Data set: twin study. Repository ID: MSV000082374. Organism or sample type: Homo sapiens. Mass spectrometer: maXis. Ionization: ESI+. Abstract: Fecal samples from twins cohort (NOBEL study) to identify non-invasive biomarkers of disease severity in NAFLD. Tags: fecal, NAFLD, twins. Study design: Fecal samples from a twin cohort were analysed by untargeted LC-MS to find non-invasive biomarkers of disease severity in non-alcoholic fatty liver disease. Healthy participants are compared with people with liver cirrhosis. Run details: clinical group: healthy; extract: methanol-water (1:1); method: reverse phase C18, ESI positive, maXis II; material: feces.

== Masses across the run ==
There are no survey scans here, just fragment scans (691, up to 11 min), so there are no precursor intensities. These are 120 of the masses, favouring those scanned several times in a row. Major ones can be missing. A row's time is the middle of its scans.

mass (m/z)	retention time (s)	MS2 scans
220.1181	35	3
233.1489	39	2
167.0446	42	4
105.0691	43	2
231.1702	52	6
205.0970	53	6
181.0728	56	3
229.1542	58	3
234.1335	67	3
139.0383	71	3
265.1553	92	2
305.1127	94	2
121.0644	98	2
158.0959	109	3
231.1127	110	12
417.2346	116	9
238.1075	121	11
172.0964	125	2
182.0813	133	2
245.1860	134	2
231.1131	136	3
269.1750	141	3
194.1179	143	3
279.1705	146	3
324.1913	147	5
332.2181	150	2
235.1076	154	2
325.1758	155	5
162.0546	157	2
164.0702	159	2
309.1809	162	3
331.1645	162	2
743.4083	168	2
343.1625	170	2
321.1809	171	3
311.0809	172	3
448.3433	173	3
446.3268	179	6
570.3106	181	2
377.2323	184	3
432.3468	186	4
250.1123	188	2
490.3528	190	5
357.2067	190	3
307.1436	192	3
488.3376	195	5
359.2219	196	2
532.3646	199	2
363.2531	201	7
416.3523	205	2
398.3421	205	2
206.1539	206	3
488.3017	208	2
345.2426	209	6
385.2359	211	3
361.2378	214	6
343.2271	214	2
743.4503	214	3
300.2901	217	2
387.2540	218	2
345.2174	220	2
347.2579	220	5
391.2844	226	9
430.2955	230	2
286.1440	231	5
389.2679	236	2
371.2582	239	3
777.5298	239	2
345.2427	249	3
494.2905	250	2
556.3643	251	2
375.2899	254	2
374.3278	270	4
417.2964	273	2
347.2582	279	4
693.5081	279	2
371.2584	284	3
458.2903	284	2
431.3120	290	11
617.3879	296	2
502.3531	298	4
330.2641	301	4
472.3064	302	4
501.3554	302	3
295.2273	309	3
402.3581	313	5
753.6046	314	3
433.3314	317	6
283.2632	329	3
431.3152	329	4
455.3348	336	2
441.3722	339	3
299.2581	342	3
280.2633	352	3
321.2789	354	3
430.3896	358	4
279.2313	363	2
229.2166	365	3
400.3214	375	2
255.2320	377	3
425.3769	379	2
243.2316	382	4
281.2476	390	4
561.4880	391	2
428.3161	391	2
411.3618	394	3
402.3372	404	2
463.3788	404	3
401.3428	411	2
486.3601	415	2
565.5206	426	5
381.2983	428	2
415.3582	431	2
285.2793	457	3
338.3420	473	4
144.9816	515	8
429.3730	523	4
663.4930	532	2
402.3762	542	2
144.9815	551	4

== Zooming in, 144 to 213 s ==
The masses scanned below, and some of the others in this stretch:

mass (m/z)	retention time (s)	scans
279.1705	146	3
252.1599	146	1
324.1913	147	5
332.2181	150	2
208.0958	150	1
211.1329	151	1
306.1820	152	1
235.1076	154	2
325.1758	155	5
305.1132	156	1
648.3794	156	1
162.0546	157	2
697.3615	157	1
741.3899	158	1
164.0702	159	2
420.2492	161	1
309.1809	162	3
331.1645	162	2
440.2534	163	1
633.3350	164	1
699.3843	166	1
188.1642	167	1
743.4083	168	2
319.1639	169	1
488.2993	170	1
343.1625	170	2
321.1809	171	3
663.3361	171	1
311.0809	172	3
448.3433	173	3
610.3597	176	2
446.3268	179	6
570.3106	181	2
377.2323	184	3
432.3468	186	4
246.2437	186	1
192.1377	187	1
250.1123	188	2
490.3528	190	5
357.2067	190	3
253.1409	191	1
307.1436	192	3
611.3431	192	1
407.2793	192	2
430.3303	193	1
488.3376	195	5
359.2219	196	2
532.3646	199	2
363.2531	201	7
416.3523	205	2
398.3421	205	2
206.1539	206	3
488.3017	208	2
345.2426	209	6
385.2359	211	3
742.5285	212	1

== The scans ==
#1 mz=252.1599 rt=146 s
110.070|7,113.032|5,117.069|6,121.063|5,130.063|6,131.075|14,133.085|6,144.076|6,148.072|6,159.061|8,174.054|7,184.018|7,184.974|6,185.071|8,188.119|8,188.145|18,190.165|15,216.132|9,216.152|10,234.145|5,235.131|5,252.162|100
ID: By mass alone: 117.069 C9H9+.

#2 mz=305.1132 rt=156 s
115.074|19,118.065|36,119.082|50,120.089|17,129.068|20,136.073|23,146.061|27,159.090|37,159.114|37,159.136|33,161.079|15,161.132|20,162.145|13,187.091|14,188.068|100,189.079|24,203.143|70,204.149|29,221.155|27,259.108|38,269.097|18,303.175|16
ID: Mass differences fit CH2O2 to 259.108. [M+H]+ of C15H16N2O5; a weak lead is 2-(3-carboxypropanoylamino)-3-indol-3-ylpropanoic acid, O=C(O)CCC(=O)NC(Cc1c[nH]c2ccccc12)C(=O)O or something close to it.

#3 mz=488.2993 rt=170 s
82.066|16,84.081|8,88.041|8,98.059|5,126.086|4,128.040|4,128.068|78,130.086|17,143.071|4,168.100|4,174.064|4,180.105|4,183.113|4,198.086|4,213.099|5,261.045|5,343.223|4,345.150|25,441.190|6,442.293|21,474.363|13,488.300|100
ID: Mass differences fit CH2O2 to 442.293. By mass alone: 143.071 C7H11O3+, 130.086 C6H12NO2+, 84.081 C5H10N+, 82.066 C5H8N+.

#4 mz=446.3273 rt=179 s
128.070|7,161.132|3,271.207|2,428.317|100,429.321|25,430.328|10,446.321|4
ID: Ion formula C27H44NO4+; adduct and structure open. Likely class: Steroids and steroid derivatives.

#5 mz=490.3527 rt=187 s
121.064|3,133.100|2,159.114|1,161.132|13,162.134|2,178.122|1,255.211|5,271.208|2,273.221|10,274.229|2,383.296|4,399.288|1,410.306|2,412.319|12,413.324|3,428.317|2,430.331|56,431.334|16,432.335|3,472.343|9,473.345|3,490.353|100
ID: Ion formula C29H48NO5+; adduct and structure open. Likely class: Steroids and steroid derivatives.

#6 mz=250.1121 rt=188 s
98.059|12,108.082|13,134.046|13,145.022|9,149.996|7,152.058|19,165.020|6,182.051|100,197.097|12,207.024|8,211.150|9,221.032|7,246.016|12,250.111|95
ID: Ion formula C11H16N5S+; adduct and structure open. This scan alone may not settle the call.

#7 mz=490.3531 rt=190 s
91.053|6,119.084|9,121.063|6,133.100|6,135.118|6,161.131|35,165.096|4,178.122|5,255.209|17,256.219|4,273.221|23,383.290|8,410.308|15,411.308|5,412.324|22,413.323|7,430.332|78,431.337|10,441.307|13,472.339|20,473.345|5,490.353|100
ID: Mass differences fit C2H4O2 to 430.332. Likely formula C29H47NO5 ([M+H]+, ion C29H48NO5+). Likely class: Steroids and steroid derivatives.
Ranked candidates for C29H47NO5 [M+H]+:
- 15% CC(=O)OC1CC(CO)CNC12OC1CC3C4CCC5CC(O)CCC5(C)C4CCC3(C)C1C2C (in silico)
- 3% CC(=O)OC1CCC2(C)C(CCC3C2CCC2(C)C3CC3OC4(NCC(CO)CC4O)C(C)C32)C1 (in silico)
- 82% other

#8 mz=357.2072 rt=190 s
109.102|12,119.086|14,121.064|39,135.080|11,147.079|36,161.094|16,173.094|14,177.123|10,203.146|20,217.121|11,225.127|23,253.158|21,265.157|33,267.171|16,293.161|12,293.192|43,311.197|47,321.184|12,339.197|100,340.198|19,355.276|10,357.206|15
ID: Likely formula C22H28O4 ([M+H]+, ion C22H29O4+). Likely class: Steroids and steroid derivatives.
Ranked candidates for C22H28O4 [M+H]+:
- 8% CC(C(=O)O)C1CCC2C3CCC4=CC(=O)C=CC4(C)C3C(=O)CC12C
- 5% CC1CC2C3CCC4=CC(=O)C=CC4(C)C3CCC2(C)C1C(=O)C(=O)O
- 5% CC(C(=O)O)C1CCC2C3CCC4=CC(=O)C=CC4(C)C3CC(=O)C12C (in silico)
- 4% CC1CC2C3CCC4=CC(=O)C=CC4(C)C34OC4CC2(C)C1C(=O)CO
- 78% other

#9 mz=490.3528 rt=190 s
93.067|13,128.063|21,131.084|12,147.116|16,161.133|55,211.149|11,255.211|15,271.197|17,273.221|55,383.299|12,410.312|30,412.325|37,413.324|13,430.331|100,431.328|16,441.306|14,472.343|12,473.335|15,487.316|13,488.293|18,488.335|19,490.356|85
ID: Mass differences fit H2O to 472.343, C2H4O2 to 430.331. By mass alone: 147.116 C11H15+.

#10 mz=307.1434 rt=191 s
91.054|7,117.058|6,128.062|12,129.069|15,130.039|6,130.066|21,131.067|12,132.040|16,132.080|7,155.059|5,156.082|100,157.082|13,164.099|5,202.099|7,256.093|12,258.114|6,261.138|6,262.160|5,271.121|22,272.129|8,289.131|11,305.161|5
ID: Likely formula C19H18N2O2 ([M+H]+, ion C19H19N2O2+).

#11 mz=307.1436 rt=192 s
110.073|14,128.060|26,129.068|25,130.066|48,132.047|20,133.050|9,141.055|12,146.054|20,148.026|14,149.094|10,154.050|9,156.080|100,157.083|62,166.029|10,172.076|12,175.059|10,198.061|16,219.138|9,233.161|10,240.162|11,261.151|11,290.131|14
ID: Likely formula C19H18N2O2 ([M+H]+, ion C19H19N2O2+). Much of the strong signal is not assigned to this ion.

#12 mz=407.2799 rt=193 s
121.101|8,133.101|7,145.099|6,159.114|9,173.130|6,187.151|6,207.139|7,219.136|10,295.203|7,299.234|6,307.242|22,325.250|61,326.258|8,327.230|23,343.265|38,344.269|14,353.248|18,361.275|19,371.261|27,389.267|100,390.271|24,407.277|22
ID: Mass differences fit H2O to 389.267, CH2O2 to 361.275, 3 H2O to 353.248, CH2O2 + H2O to 343.265. Likely formula C24H38O5 ([M+H]+, ion C24H39O5+).

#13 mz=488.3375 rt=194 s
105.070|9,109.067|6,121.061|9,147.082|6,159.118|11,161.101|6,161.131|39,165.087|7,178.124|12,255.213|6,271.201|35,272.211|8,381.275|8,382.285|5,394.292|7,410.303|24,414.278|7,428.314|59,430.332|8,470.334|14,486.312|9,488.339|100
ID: Ion formula C29H46NO5+; adduct and structure open. This scan alone may not settle the call.

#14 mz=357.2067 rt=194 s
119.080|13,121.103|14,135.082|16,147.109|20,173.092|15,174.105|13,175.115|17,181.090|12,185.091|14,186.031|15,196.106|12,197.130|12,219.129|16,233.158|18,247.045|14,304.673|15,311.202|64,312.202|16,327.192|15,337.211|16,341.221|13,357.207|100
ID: Mass differences fit CH2O2 to 311.202. Best ion formula, uncertain: C22H29O4+. Much of the strong signal is not assigned to this ion.

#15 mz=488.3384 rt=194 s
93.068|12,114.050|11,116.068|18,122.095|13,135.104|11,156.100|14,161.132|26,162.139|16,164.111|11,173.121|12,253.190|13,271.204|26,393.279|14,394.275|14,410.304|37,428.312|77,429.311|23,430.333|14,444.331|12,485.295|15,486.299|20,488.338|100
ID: Best ion formula, uncertain: C29H46NO5+.

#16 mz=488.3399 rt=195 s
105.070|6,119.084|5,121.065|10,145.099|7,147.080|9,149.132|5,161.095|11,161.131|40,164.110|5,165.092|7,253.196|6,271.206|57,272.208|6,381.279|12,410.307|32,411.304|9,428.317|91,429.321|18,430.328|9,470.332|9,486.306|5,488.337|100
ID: Likely formula C29H45NO5 ([M+H]+, ion C29H46NO5+). Likely class: Steroids and steroid derivatives.

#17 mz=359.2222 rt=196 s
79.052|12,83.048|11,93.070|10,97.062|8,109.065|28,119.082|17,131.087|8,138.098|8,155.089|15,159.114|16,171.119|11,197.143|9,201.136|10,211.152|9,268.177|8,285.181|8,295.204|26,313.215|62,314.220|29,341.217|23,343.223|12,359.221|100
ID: Mass differences fit CH2O2 to 313.215. Ion formula C22H31O4+; adduct and structure open.

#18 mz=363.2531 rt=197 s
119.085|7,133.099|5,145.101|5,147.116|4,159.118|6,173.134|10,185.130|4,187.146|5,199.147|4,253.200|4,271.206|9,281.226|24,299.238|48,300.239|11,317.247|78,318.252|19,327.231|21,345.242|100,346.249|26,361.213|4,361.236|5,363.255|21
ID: Likely formula C22H34O4 ([M+H]+, ion C22H35O4+).

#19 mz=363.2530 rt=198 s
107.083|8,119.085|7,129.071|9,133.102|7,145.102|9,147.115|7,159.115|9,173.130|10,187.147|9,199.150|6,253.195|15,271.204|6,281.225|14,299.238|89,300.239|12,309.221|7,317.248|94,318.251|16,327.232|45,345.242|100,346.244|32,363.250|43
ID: Likely formula C22H34O4 ([M+H]+, ion C22H35O4+).

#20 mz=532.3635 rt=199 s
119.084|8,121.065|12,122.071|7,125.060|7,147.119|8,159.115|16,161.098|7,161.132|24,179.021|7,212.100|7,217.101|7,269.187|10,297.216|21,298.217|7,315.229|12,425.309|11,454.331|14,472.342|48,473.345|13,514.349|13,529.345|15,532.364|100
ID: Mass differences fit C2H4O2 to 472.342. By mass alone: 161.132 C12H17+, 125.060 C7H9O2+.

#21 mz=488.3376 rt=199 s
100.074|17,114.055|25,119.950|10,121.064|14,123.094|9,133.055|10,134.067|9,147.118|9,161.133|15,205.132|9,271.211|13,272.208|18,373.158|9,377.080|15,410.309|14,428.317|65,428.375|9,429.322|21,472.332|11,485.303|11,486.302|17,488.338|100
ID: Mass differences fit C2H4O2 to 428.317. Best ion formula, uncertain: C29H46NO5+.

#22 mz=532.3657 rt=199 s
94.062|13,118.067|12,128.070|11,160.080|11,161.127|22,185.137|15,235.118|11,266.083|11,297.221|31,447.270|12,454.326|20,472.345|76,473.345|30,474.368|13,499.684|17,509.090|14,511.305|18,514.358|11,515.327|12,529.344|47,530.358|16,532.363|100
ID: Mass differences fit C2H4O2 to 472.345.

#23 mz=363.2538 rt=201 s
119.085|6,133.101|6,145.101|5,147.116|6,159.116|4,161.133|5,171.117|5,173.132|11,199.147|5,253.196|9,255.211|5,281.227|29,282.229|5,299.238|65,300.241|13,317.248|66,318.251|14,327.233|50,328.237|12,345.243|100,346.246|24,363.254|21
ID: Likely formula C22H34O4 ([M+H]+, ion C22H35O4+).

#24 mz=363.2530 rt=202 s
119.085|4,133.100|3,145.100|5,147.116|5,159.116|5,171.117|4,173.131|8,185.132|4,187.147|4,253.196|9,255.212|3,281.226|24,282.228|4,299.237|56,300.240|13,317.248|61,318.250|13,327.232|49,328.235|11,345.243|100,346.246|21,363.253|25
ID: Likely formula C22H34O4 ([M+H]+, ion C22H35O4+).

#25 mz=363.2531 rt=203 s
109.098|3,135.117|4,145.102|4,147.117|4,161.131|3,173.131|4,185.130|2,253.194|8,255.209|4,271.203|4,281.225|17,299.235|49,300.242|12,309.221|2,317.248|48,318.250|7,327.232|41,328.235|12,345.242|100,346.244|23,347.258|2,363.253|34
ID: Likely formula C22H34O4 ([M+H]+, ion C22H35O4+).

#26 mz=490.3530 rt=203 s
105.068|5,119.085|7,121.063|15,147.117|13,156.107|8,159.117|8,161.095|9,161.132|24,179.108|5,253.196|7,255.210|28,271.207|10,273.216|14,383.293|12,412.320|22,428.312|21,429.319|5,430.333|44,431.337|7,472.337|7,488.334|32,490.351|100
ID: Likely formula C29H47NO5 ([M+H]+, ion C29H48NO5+). Likely class: Steroids and steroid derivatives.

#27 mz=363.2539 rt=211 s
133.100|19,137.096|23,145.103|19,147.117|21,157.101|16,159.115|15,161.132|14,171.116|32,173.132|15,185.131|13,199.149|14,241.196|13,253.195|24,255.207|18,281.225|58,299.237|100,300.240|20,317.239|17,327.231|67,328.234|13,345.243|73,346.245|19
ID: Level 3: related to the [M+H]+ ion of Hecogenin, CC1CCC2(OC1)OC1CC3C4CCC5CC(O)CCC5(C)C4CC(=O)C3(C)C1C2C, with -C5H8 (-68.0626 Da). (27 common, 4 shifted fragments) So [M+H]+ of C22H34O4. The link is tentative.

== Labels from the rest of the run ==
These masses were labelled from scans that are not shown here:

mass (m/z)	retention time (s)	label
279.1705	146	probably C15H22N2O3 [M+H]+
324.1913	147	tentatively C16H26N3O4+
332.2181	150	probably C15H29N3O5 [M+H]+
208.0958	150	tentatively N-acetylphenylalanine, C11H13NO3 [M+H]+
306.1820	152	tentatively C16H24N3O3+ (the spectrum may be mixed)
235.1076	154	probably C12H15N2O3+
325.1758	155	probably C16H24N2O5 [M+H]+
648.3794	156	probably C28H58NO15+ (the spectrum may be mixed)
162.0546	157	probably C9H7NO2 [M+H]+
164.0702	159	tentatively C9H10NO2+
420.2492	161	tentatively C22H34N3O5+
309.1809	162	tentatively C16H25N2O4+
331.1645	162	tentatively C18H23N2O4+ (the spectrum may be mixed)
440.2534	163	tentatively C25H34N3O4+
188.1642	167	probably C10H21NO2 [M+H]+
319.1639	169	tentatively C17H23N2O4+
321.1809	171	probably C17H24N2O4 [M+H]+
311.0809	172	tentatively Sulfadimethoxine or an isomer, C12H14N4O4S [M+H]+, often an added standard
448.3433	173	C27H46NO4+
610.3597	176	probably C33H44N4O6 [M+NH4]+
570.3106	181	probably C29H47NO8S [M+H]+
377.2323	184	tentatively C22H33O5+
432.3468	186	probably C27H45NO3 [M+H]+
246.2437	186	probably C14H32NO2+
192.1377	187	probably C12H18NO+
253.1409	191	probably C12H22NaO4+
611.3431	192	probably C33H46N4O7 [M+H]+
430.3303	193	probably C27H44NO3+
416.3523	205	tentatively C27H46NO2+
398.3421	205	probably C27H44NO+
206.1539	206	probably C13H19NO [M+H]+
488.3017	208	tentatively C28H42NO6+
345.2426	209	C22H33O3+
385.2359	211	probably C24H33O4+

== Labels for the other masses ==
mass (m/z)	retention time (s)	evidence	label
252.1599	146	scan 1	no label
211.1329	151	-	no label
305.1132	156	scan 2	tentatively 2-(3-carboxypropanoylamino)-3-indol-3-ylpropanoic acid or an isomer, C15H16N2O5 [M+H]+
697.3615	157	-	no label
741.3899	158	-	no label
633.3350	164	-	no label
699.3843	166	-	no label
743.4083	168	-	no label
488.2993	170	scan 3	no label
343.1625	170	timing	probably [M+Na]+ of the molecule that gives 321.1809 (C17H24N2O4)
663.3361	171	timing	probably [2M+Na]+ of the molecule that gives 321.1809 (C17H24N2O4)
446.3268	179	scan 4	C27H44NO4+
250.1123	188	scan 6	probably C11H16N5S+
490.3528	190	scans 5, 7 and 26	probably C29H47NO5 [M+H]+
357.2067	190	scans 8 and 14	probably C22H28O4 [M+H]+
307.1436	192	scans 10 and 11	probably C19H18N2O2 [M+H]+
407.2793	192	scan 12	probably C24H38O5 [M+H]+
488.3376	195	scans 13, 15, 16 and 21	probably C29H45NO5 [M+H]+
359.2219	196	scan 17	probably C22H31O4+
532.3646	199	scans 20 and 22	no label
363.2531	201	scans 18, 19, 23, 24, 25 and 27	probably C22H34O4 [M+H]+
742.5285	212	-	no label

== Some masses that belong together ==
- At 171 s, 3 masses probably come from one molecule, C17H24N2O4: 321.1809 [M+H]+, 343.1625 [M+Na]+ and 663.3361 [2M+Na]+.